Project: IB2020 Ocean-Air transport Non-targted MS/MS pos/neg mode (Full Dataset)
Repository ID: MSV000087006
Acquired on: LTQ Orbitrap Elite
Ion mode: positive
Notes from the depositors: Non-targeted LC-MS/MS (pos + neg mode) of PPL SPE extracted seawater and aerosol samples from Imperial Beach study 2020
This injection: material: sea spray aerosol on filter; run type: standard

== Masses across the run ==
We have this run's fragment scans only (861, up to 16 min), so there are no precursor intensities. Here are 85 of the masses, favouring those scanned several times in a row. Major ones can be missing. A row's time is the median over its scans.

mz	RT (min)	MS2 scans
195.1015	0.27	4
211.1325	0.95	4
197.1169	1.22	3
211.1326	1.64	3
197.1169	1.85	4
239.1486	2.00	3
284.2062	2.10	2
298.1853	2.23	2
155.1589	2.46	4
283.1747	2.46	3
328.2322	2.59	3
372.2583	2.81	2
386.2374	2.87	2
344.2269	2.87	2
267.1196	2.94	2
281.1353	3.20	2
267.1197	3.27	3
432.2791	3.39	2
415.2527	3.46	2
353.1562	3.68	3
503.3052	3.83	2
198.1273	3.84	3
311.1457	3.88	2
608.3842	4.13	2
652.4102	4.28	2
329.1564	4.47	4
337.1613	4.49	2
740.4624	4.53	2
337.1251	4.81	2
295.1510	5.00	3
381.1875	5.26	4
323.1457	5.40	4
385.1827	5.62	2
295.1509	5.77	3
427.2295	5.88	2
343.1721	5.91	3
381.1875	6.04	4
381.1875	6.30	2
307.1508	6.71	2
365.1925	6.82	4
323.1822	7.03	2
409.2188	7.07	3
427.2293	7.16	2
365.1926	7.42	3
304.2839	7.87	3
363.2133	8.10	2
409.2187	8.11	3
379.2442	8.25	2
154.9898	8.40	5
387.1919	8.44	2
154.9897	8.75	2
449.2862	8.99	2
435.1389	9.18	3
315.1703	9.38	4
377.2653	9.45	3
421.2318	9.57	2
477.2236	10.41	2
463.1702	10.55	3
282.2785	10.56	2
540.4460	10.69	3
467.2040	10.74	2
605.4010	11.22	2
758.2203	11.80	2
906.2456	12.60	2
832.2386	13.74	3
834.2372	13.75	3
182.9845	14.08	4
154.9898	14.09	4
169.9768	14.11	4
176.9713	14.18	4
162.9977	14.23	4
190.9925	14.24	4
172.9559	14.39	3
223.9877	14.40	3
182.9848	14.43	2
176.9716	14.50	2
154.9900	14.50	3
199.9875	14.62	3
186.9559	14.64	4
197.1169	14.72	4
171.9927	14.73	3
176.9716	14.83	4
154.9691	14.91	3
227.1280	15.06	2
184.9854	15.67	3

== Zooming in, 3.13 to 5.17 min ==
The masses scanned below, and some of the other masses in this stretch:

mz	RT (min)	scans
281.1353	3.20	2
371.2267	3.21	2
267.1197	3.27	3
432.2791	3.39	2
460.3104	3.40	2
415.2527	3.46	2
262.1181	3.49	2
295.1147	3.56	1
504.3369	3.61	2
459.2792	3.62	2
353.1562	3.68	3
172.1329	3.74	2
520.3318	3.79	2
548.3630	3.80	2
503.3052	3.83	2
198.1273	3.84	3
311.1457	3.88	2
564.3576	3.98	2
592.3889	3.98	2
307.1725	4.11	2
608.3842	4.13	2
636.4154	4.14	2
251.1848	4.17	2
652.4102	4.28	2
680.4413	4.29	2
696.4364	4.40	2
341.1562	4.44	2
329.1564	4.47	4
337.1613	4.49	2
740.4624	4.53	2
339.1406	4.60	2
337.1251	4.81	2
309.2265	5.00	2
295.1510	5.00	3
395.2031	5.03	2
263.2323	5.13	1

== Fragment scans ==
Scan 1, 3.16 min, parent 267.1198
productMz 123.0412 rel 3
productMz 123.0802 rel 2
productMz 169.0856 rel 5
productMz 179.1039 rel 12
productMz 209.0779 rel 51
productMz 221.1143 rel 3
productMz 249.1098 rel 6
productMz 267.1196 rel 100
C12H20NaO5+; most likely C12H20O5 as [M+Na]+. No structure assigned.
Fragment ions:
  123.0412 C5H8NaO2+
  123.0802 C8H11O+
  169.0856 C9H13O3+
  179.1039 C9H16NaO2+
  209.0779 C9H14NaO4+
  221.1143 C11H18NaO3+
  267.1196 precursor

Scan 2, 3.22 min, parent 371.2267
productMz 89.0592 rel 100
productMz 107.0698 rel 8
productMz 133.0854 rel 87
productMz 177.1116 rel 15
[M+H]+ of C16H34O9; best candidate, uncertain: Octaethylene glycol, OCCOCCOCCOCCOCCOCCOCCOCCO.
Structure candidates for C16H34O9 [M+H]+, most likely first:
  Octaethylene glycol, OCCOCCOCCOCCOCCOCCOCCOCCO, p=0.57
  none of these, p=0.43
Fragment ions:
  89.0592 C4H9O2+
  107.0698 C4H11O3+
  133.0854 C6H13O3+
  177.1116 C8H17O4+

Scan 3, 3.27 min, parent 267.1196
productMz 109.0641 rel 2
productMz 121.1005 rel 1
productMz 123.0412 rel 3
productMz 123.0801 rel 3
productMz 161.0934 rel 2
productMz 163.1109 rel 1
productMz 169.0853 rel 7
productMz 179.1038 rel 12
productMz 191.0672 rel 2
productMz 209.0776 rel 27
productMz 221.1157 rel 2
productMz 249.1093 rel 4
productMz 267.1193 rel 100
C12H20NaO5+; most likely C12H20O5 as [M+Na]+. No structure assigned.
Fragment ions:
  109.0641 C7H9O+
  121.1005 C9H13+
  123.0412 C5H8NaO2+
  123.0801 C8H11O+
  161.0934 C9H14NaO+
  163.1109 C11H15O+
  169.0853 C9H13O3+
  179.1038 C9H16NaO2+
  191.0672 C9H12NaO3+
  209.0776 C9H14NaO4+
  249.1093 C12H18NaO4+
  267.1193 precursor

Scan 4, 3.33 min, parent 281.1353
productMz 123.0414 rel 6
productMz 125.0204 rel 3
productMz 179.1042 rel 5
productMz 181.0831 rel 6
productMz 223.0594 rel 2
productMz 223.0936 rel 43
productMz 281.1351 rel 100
C13H22NaO5+; most likely C13H22O5 as [M+Na]+. No structure assigned.
Fragment ions:
  123.0414 C5H8NaO2+
  125.0204 C4H6NaO3+
  179.1042 C9H16NaO2+
  181.0831 C8H14NaO3+
  223.0936 C10H16NaO4+
  281.1351 precursor

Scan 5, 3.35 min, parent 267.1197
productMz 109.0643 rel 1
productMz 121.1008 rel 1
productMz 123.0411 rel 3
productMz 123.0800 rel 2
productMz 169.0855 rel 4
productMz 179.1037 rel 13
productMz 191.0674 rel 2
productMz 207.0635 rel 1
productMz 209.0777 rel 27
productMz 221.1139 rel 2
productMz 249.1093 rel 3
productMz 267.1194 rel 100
C12H20NaO5+; most likely C12H20O5 as [M+Na]+. No structure assigned.
Fragment ions:
  109.0643 C7H9O+
  121.1008 C9H13+
  123.0411 C5H8NaO2+
  123.0800 C8H11O+
  169.0855 C9H13O3+
  179.1037 C9H16NaO2+
  191.0674 C9H12NaO3+
  209.0777 C9H14NaO4+
  221.1139 C11H18NaO3+
  249.1093 C12H18NaO4+
  267.1194 precursor

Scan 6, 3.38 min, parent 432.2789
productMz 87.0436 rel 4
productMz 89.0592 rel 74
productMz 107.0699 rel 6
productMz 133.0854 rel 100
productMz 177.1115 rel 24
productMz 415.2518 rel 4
[M+NH4]+ of C18H38O10, probably Nonaethylene glycol, OCCOCCOCCOCCOCCOCCOCCOCCOCCO.
Structure candidates for C18H38O10 [M+NH4]+, most likely first:
  Nonaethylene glycol, OCCOCCOCCOCCOCCOCCOCCOCCOCCO, p=0.88
  none of these, p=0.12
Fragment ions:
  87.0436 C4H7O2+
  89.0592 C4H9O2+ (piece *CCOCCO)
  107.0699 C4H11O3+ (piece *OCCOCCO)
  133.0854 C6H13O3+ (piece *CCOCCOCCO)
  177.1115 C8H17O4+ (piece *CCOCCOCCOCCO)
  415.2518 C18H39O10+

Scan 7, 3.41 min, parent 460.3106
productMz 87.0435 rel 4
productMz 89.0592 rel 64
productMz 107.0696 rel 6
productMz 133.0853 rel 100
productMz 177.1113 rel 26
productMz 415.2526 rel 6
[M+NH4]+ of C20H42O10; best candidate, uncertain: PEG-10EO, CCOCCOCCOCCOCCOCCOCCOCCOCCOCCO.
Structure candidates for C20H42O10 [M+NH4]+, most likely first:
  PEG-10EO, CCOCCOCCOCCOCCOCCOCCOCCOCCOCCO, p=0.54
  none of these, p=0.46
Fragment ions:
  87.0435 C4H7O2+
  89.0592 C4H9O2+
  107.0696 C4H11O3+
  133.0853 C6H13O3+
  177.1113 C8H17O4+
  415.2526 C18H39O10+

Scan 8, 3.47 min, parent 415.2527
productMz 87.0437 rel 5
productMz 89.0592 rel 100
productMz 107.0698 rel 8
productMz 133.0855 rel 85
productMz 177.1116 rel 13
Comes out with scan 6, and the two masses fit one molecule, C18H38O10, as [M+NH4]+ there and [M+H]+ here. [M+H]+ of C18H38O10; best candidate, uncertain: Nonaethylene glycol, OCCOCCOCCOCCOCCOCCOCCOCCOCCO.
Structure candidates for C18H38O10 [M+H]+, most likely first:
  Nonaethylene glycol, OCCOCCOCCOCCOCCOCCOCCOCCOCCO, p=0.59
  none of these, p=0.41
Fragment ions:
  87.0437 C4H7O2+
  89.0592 C4H9O2+
  107.0698 C4H11O3+
  133.0855 C6H13O3+
  177.1116 C8H17O4+

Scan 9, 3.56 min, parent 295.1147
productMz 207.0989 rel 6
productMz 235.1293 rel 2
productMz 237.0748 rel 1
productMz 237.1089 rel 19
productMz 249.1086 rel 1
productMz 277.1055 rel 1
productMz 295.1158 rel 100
C13H20NaO6+; most likely C13H20O6 as [M+Na]+. No structure assigned.
Fragment ions:
  207.0989 C10H16NaO3+
  237.1089 C11H18NaO4+
  249.1086 C12H18NaO4+
  295.1158 precursor

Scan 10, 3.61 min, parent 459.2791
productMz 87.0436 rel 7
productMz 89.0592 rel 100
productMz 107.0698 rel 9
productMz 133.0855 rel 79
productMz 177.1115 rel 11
[M+H]+ of C20H42O11, probably decaethylene glycol, OCCOCCOCCOCCOCCOCCOCCOCCOCCOCCO.
Structure candidates for C20H42O11 [M+H]+, most likely first:
  decaethylene glycol, OCCOCCOCCOCCOCCOCCOCCOCCOCCOCCO, p=0.72
  none of these, p=0.28
Fragment ions:
  87.0436 C4H7O2+
  89.0592 C4H9O2+ (piece *CCOCCO)
  107.0698 C4H11O3+ (piece *OCCOCCO)
  133.0855 C6H13O3+ (piece *CCOCCOCCO)
  177.1115 C8H17O4+ (piece *CCOCCOCCOCCO)

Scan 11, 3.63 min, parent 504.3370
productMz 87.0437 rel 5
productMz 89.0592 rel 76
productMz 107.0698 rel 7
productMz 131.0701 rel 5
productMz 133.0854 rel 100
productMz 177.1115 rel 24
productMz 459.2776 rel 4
[M+NH4]+ of C22H46O11; best candidate, uncertain: CCOCCOCCOCCOCCOCCOCCOCCOCCOCCOCCO.
Structure candidates for C22H46O11 [M+NH4]+, most likely first:
  CCOCCOCCOCCOCCOCCOCCOCCOCCOCCOCCO, p=0.64
  OCCOCCOCCOCCOCCCCOCCOCCOCCOCCOCCO, p=0.03
  none of these, p=0.33
Fragment ions:
  87.0437 C4H7O2+
  89.0592 C4H9O2+
  107.0698 C4H11O3+
  131.0701 C6H11O3+
  133.0854 C6H13O3+
  177.1115 C8H17O4+
  459.2776 C20H43O11+

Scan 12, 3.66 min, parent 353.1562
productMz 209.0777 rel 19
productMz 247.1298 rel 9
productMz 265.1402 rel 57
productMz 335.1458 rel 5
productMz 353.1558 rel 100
C16H26NaO7+; most likely C16H26O7 as [M+Na]+. No structure assigned.
Fragment ions:
  209.0777 C9H14NaO4+
  247.1298 C13H20NaO3+
  265.1402 C13H22NaO4+
  335.1458 C16H24NaO6+
  353.1558 precursor

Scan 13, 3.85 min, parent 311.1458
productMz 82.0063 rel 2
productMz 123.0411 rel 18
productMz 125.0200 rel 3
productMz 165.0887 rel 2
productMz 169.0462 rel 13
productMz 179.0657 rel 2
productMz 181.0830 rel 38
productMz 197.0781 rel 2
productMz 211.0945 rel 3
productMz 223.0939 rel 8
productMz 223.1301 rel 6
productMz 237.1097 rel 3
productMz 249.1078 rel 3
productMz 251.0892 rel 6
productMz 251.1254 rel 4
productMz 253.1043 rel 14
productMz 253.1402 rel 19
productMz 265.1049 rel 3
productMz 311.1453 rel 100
Tentative composition C14H24NaO6+.
Fragment ions:
  123.0411 C5H8NaO2+
  125.0200 C4H6NaO3+
  165.0887 C8H14NaO2+
  169.0462 C6H10NaO4+
  181.0830 C8H14NaO3+
  197.0781 C8H14NaO4+
  223.0939 C10H16NaO4+
  223.1301 C11H20NaO3+
  237.1097 C11H18NaO4+
  249.1078 C12H18NaO4+
  251.1254 C12H20NaO4+
  253.1043 C11H18NaO5+
  253.1402 C12H22NaO4+
  311.1453 precursor

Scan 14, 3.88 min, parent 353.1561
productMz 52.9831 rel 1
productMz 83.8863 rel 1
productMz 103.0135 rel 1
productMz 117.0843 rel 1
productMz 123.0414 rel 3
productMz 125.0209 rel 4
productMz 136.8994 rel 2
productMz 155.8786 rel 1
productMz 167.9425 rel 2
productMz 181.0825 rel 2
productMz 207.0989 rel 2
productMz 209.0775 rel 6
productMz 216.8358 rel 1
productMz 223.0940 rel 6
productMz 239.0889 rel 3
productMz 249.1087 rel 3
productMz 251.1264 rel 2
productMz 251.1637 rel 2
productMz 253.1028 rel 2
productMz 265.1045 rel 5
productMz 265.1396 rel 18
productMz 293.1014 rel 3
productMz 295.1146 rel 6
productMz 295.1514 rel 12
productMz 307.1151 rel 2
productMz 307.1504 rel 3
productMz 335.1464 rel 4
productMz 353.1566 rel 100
Tentative composition C16H26NaO7+.
Fragment ions:
  123.0414 C5H8NaO2+
  125.0209 C4H6NaO3+
  181.0825 C8H14NaO3+
  207.0989 C10H16NaO3+
  209.0775 C9H14NaO4+
  223.0940 C10H16NaO4+
  239.0889 C10H16NaO5+
  249.1087 C12H18NaO4+
  251.1264 C14H19O4+
  251.1637 C15H23O3+
  253.1028 C11H18NaO5+
  265.1045 C12H18NaO5+
  265.1396 C13H22NaO4+
  295.1146 C13H20NaO6+
  295.1514 C14H24NaO5+
  307.1151 C14H20NaO6+
  307.1504 C15H24NaO5+
  335.1464 C16H24NaO6+
  353.1566 precursor

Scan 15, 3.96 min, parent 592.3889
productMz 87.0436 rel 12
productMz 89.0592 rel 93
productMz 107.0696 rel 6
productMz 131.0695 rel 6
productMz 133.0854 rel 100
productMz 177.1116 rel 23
C26H58NO13+; most likely C26H54O13 as [M+NH4]+. No structure assigned.
Structure candidates for C26H54O13 [M+NH4]+, most likely first:
  CCOCCOCCOCCOCCOCCOCCOCCOCCOCCOCCOCCOCCO, p=0.43
  OCCOCCOCCOCCOCCOCCCCOCCOCCOCCOCCOCCOCCO, p=0.05
  none of these, p=0.52
Fragment ions:
  87.0436 C4H7O2+
  89.0592 C4H9O2+
  107.0696 C4H11O3+
  131.0695 C6H11O3+
  133.0854 C6H13O3+
  177.1116 C8H17O4+

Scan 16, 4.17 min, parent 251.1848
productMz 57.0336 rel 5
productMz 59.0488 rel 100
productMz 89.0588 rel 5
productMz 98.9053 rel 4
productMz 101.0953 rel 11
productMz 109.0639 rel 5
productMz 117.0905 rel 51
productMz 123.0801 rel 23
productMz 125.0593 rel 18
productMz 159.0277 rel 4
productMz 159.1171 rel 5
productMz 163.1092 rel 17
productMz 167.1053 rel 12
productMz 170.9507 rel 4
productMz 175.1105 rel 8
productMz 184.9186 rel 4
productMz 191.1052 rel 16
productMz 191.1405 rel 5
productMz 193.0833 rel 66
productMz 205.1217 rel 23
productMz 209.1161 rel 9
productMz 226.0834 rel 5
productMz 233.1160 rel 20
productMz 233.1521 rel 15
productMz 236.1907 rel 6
C12H27O5+; most likely C12H26O5 as [M+H]+. No structure assigned.
Structure candidates for C12H26O5 [M+H]+, most likely first:
  Tetrapropylene glycol, CC(O)COC(C)COC(C)COC(C)CO, p=0.43
  CC(O)COC(C)COCC(C)OCC(C)O, p=0.06
  none of these, p=0.51
Fragment ions:
  57.0336 C3H5O+
  59.0488 C3H7O+
  89.0588 C4H9O2+
  101.0953 C6H13O+
  109.0639 C7H9O+
  117.0905 C6H13O2+
  123.0801 C8H11O+
  125.0593 C7H9O2+
  167.1053 C10H15O2+

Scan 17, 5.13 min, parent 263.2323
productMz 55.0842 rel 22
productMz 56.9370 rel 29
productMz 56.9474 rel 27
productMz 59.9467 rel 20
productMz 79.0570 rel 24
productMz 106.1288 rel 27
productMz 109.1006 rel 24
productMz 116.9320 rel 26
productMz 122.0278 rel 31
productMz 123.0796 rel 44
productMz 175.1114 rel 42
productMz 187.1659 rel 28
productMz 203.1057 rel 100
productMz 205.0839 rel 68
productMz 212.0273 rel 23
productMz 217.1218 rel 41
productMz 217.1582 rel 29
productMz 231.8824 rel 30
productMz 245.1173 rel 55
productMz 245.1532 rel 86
Unassigned.

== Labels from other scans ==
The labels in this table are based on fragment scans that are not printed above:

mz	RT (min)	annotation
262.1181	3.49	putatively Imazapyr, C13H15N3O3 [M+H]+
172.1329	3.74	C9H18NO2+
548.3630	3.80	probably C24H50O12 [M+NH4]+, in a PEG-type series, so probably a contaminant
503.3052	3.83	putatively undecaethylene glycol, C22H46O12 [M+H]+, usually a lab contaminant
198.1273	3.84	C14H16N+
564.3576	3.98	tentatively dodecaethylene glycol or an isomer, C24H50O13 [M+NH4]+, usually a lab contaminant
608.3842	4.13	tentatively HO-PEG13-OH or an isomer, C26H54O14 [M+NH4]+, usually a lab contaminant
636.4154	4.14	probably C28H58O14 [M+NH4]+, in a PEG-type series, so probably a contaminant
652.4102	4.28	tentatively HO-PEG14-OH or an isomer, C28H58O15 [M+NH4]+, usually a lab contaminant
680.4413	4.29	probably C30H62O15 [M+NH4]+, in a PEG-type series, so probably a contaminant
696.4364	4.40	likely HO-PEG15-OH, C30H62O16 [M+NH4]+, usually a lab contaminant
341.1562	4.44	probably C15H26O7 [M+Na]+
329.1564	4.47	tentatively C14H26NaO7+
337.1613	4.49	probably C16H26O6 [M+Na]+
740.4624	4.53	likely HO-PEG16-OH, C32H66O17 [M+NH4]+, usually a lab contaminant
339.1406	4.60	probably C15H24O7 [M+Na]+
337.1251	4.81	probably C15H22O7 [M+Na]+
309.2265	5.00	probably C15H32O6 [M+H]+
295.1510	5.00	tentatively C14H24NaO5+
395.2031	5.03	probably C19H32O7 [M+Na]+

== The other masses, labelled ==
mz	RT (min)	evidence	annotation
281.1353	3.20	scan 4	probably C13H22O5 [M+Na]+
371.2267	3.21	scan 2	tentatively Octaethylene glycol, C16H34O9 [M+H]+, usually a lab contaminant
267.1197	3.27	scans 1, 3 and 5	probably C12H20O5 [M+Na]+
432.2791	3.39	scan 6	likely Nonaethylene glycol, C18H38O10 [M+NH4]+, usually a lab contaminant
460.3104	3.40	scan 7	tentatively PEG-10EO, C20H42O10 [M+NH4]+, usually a lab contaminant
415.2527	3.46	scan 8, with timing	probably [M+H]+ of the molecule that gives 432.2791 (likely Nonaethylene glycol), usually a lab contaminant
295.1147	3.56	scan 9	probably C13H20O6 [M+Na]+
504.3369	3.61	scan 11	tentatively CCOCCOCCOCCOCCOCCOCCOCCOCCOCCOCCO, C22H46O11 [M+NH4]+, usually a lab contaminant
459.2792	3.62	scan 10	likely decaethylene glycol, C20H42O11 [M+H]+, usually a lab contaminant
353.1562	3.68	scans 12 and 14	probably C16H26O7 [M+Na]+
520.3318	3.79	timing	probably [M+NH4]+ of the molecule that gives 503.3052 (putatively undecaethylene glycol), usually a lab contaminant
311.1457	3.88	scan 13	tentatively C14H24NaO6+
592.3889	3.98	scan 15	probably C26H54O13 [M+NH4]+, in a PEG-type series, so probably a contaminant
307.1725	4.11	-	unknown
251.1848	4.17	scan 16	probably C12H26O5 [M+H]+
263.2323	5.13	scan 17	unknown

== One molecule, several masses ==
- At 3.39 min, 2 masses probably come from one molecule, likely Nonaethylene glycol (C18H38O10), usually a lab contaminant: 432.2791 [M+NH4]+ and 415.2527 [M+H]+.
- At 3.83 min, 2 masses probably come from one molecule, putatively undecaethylene glycol (C22H46O12), usually a lab contaminant: 503.3052 [M+H]+ and 520.3318 [M+NH4]+.